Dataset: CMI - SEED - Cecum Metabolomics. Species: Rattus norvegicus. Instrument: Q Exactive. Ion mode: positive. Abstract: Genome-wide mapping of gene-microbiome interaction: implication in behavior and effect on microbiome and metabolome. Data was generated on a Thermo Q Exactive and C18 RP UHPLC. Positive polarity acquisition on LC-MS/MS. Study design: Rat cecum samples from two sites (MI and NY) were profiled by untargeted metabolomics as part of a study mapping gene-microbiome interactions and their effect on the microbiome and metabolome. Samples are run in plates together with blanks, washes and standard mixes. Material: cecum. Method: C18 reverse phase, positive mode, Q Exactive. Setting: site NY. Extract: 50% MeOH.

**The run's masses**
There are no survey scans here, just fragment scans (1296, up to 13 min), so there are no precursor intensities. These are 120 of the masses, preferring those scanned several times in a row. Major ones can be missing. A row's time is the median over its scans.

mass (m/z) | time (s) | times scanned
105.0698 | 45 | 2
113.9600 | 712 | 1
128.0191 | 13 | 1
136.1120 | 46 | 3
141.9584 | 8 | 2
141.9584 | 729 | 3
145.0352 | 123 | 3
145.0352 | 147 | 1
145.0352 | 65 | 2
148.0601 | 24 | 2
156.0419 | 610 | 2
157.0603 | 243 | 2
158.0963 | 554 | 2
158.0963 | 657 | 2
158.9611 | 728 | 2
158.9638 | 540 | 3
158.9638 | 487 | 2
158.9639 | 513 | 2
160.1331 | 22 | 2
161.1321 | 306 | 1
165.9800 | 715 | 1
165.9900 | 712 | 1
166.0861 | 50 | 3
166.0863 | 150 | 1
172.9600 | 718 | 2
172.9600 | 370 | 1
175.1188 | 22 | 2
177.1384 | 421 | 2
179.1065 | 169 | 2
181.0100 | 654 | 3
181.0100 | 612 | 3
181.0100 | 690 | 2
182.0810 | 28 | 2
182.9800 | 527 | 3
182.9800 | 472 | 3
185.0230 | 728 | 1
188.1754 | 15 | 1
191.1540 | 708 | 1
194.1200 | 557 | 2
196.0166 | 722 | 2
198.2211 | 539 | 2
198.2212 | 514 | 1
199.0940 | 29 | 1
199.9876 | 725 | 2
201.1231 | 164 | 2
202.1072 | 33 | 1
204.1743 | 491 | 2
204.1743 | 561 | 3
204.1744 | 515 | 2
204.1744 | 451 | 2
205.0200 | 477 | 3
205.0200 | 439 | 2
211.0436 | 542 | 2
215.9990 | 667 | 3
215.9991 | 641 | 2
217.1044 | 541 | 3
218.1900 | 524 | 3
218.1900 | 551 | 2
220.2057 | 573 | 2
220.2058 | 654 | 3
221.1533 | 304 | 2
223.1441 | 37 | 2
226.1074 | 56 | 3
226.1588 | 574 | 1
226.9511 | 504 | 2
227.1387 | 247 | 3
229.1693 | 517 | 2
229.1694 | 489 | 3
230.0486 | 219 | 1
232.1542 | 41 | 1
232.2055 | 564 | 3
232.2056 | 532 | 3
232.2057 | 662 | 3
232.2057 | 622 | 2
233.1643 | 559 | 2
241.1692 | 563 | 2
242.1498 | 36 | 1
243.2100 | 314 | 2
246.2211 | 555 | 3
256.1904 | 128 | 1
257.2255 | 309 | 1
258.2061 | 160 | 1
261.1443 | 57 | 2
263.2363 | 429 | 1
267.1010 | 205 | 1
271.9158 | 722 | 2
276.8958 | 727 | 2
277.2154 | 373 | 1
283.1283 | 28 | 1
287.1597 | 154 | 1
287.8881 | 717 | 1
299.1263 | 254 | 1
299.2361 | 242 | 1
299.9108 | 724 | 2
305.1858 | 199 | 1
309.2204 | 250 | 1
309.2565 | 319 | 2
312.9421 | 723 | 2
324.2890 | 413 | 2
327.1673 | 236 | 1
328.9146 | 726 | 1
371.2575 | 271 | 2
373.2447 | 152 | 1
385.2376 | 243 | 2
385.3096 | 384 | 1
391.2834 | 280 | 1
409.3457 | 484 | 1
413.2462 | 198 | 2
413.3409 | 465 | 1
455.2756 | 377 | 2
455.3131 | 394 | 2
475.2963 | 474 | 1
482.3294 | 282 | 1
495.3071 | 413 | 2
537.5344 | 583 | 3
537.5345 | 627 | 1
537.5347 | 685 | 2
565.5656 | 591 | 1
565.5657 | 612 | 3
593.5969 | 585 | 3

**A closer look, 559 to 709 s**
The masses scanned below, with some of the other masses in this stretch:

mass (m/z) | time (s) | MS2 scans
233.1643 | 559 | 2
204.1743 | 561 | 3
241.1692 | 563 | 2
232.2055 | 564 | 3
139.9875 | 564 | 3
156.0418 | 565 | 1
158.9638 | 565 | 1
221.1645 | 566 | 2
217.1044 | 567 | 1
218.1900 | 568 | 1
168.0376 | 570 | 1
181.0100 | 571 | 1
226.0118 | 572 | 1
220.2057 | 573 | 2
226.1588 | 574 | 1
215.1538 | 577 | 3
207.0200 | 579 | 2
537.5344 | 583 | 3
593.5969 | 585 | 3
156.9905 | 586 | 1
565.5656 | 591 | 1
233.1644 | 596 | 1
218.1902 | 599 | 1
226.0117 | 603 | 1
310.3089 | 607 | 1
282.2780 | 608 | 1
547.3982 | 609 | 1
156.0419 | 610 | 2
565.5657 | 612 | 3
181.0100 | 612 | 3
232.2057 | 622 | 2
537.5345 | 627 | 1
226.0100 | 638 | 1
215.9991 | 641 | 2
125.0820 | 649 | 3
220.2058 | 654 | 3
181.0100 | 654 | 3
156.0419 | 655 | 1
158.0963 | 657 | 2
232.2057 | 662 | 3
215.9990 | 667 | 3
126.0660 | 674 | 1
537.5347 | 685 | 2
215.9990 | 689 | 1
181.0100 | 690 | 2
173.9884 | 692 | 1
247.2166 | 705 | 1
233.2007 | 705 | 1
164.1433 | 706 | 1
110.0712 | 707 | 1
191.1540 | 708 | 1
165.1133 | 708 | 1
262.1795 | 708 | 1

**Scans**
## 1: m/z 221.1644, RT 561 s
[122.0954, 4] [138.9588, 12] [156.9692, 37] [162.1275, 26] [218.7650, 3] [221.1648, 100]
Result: The ion is C13H21N2O+. A better scan would help confirm this.

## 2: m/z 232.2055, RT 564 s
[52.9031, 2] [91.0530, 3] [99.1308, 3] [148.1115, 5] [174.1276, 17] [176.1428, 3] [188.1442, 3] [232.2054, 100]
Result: The ion is C16H26N+. Estimated probability 1.00.
Peak assignments:
- m/z 148.1115 C10H14N+ (C6H12 lost)
- m/z 174.1276 C12H16N+ (C4H10 lost)
- m/z 176.1428 C12H18N+ (C4H8 lost)
- m/z 232.2054 C16H26N+ (precursor)

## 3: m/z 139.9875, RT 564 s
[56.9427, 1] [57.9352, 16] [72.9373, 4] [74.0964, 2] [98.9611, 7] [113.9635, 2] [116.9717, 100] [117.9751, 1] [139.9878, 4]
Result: Likely inorganic or metal-containing ion. Estimated probability 0.80.

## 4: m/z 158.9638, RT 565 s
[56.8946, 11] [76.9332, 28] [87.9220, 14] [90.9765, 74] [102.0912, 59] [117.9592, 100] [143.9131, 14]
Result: Likely salt cluster ion. Estimated probability 0.80.

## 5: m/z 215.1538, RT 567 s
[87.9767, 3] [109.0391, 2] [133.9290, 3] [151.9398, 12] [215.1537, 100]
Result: Likely inorganic or metal-containing ion. A better scan would help confirm this. Estimated probability 0.78.

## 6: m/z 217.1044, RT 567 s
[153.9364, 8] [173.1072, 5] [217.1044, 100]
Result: Likely inorganic or metal-containing ion. A better scan would help confirm this. Estimated probability 0.78.

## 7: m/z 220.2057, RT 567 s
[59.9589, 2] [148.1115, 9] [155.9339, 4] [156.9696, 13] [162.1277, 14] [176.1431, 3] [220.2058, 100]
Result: The ion is C15H26N+. Estimated probability 1.00.
Peak assignments:
- m/z 148.1115 C10H14N+ (C5H12 lost)
- m/z 162.1277 C11H16N+ (C4H10 lost)
- m/z 176.1431 C12H18N+ (C3H8 lost)
- m/z 220.2058 C15H26N+ (precursor)

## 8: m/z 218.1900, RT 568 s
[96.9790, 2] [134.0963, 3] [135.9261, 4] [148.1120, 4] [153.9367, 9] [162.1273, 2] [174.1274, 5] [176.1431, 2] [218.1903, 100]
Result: Tentative composition C15H24N+. Estimated probability 0.63.
Peak assignments:
- m/z 134.0963 C9H12N+ (C6H12 lost)
- m/z 148.1120 C10H14N+ (C5H10 lost)
- m/z 162.1273 C11H16N+ (C4H8 lost)
- m/z 174.1274 C12H16N+ (C3H8 lost)
- m/z 176.1431 C12H18N+ (C3H6 lost)
- m/z 218.1903 C15H24N+ (precursor)
Structure candidates for C15H23N [M+H]+, most likely first:
- 3,5,5,8,8-pentamethyl-6,7-dihydronaphthalen-2-amine, Cc1cc2c(cc1N)C(C)(C)CCC2(C)C (0.21)
- Myrmicarin 217, CCCc1c(CC)c2n3c1CCC3CCC2 (0.15)
- something else (0.64)

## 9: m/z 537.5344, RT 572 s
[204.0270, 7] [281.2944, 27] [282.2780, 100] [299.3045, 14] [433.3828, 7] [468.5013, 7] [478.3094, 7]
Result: [M+H]+ of C34H68N2O2; probably N-[2-(hexadecanoylamino)ethyl]hexadecanamide, CCCCCCCCCCCCCCCC(=O)NCCNC(=O)CCCCCCCCCCCCCCC or a near isomer. Estimated probability 0.71. Likely class: Fatty Acyls.
Peak assignments:
- m/z 281.2944 C18H37N2+
- m/z 282.2780 C18H36NO+
- m/z 299.3045 C18H39N2O+

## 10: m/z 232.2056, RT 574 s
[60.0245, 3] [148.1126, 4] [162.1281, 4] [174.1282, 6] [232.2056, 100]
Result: C16H26N+; most likely C16H25N as [M+H]+. No structure assigned. Estimated probability 0.76.
Peak assignments:
- m/z 148.1126 C10H14N+ (C6H12 lost)
- m/z 162.1281 C11H16N+ (C5H10 lost)
- m/z 174.1282 C12H16N+ (C4H10 lost)
- m/z 232.2056 C16H26N+ (precursor)
Structure candidates for C16H25N [M+H]+, most likely first:
- N-[2,6-di(propan-2-yl)phenyl]-2-methylpropan-1-imine, CC(C)C=Nc1c(C(C)C)cccc1C(C)C (0.19)
- CC1=CC2C(C(C)C)CCC(C)(C#N)C2CC1 (0.05)
- something else (0.76)

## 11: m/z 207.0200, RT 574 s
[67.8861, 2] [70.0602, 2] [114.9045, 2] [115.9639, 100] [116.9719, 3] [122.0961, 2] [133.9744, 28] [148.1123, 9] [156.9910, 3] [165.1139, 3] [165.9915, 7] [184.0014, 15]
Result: Likely inorganic or metal-containing ion. A better scan would help confirm this. Estimated probability 0.78.

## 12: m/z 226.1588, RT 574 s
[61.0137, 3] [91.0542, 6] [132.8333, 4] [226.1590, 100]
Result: Tentative composition C16H20N+.

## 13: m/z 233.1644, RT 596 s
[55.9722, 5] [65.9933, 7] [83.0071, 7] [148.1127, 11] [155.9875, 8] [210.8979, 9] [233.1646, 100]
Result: The ion is C14H21N2O+. A better scan would help confirm this.

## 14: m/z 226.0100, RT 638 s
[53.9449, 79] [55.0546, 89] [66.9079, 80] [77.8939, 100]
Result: Likely inorganic or metal-containing ion. Estimated probability 0.65.

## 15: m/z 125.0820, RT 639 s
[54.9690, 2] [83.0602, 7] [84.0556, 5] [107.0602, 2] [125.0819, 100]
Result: The ion is C5H9N4+. Estimated probability 1.00.
Peak assignments:
- m/z 83.0602 C4H7N2+ (CH2N2 lost)
- m/z 84.0556 C3H6N3+ (C2H3N lost)
- m/z 125.0819 C5H9N4+ (precursor)

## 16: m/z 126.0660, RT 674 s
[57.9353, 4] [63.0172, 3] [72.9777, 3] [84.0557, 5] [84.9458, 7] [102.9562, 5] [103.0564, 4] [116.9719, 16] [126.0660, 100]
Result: The ion is C5H8N3O+. A better scan would help confirm this.

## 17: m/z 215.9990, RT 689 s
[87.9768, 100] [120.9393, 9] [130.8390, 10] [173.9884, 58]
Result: Likely inorganic or metal-containing ion. Estimated probability 0.65.

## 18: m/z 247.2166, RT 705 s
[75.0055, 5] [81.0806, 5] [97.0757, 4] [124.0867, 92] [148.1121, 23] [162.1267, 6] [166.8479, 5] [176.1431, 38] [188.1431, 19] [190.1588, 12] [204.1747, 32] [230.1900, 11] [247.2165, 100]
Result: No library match. No formula scored well. Losses from the precursor: NH3 to 230.1900, C3H9N to 188.1431. By mass alone: 162.1267 C11H16N+, 148.1121 C10H14N+.

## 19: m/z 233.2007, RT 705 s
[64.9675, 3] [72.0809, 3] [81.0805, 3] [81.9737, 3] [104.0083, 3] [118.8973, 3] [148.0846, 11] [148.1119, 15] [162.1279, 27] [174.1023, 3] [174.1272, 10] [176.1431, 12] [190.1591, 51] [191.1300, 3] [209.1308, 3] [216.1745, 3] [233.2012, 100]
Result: C15H25N2+; most likely C15H24N2 as [M+H]+. No structure assigned. Estimated probability 0.85.
Peak assignments:
- m/z 72.0809 C4H10N+
- m/z 148.1119 C10H14N+ (C5H11N lost)
- m/z 162.1279 C11H16N+ (C4H9N lost)
- m/z 174.1272 C12H16N+ (C3H9N lost)
- m/z 176.1431 C12H18N+ (C3H7N lost)
- m/z 190.1591 C13H20N+ (C2H5N lost)
- m/z 216.1745 C15H22N+ (NH3 lost)
- m/z 233.2012 C15H25N2+ (precursor)

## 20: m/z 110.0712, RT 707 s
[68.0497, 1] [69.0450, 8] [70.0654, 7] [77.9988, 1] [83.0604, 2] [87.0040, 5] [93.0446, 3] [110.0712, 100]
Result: The ion is C5H8N3+. Estimated probability 1.00.
Peak assignments:
- m/z 68.0497 C4H6N+ (CH2N2 lost)
- m/z 69.0450 C3H5N2+ (C2H3N lost)
- m/z 70.0654 C4H8N+ (CN2 lost)
- m/z 83.0604 C4H7N2+ (HCN lost)
- m/z 93.0446 C5H5N2+ (NH3 lost)
- m/z 110.0712 C5H8N3+ (precursor)

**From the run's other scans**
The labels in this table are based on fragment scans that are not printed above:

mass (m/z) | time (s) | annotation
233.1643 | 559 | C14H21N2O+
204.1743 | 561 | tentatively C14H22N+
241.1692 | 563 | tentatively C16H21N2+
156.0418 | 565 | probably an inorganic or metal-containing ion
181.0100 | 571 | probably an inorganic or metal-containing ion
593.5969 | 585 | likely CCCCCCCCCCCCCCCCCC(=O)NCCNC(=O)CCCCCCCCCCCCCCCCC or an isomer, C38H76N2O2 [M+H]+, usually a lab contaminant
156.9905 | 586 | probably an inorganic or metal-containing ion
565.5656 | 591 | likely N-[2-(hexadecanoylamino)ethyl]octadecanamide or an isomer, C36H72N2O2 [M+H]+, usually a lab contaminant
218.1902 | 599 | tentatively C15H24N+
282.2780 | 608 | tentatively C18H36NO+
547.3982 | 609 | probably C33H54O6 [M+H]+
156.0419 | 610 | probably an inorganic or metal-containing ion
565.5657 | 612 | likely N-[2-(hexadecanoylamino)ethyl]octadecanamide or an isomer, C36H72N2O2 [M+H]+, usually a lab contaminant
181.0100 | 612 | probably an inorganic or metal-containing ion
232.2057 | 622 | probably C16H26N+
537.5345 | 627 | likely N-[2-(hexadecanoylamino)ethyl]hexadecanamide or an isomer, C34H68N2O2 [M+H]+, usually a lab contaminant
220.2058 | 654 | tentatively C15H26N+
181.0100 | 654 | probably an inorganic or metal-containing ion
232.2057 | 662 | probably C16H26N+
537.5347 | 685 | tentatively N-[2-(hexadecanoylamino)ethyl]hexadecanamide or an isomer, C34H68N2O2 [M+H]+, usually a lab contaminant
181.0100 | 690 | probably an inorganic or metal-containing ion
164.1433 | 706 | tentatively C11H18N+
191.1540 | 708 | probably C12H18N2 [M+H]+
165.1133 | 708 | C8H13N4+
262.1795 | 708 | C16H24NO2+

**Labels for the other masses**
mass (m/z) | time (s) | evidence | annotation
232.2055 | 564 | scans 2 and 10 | probably C16H25N [M+H]+
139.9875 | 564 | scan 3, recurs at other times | probably an inorganic or metal-containing ion (perhaps background, or a peak's tail)
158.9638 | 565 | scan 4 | probably a salt cluster ion
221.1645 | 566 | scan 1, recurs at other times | probably C13H21N2O+ (perhaps background, or a peak's tail)
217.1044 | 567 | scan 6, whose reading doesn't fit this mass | unknown
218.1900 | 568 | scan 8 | tentatively C15H24N+
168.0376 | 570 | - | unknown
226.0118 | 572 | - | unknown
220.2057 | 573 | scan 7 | C15H26N+
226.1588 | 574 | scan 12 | tentatively C16H20N+
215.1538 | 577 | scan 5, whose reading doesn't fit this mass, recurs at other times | unknown (perhaps background, or a peak's tail)
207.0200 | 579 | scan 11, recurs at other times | probably an inorganic or metal-containing ion (perhaps background, or a peak's tail)
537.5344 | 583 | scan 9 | likely N-[2-(hexadecanoylamino)ethyl]hexadecanamide or an isomer, C34H68N2O2 [M+H]+, usually a lab contaminant
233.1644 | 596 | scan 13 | probably C14H21N2O+
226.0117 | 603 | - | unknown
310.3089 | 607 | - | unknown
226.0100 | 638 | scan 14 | probably an inorganic or metal-containing ion
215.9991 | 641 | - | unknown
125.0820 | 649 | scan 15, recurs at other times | C5H9N4+ (perhaps background, or a peak's tail)
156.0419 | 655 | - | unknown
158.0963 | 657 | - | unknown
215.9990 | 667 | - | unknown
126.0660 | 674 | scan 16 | probably C5H8N3O+
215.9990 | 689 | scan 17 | probably an inorganic or metal-containing ion
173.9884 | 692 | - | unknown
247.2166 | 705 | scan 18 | unknown
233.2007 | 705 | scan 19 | probably C15H24N2 [M+H]+
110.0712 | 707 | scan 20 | C5H8N3+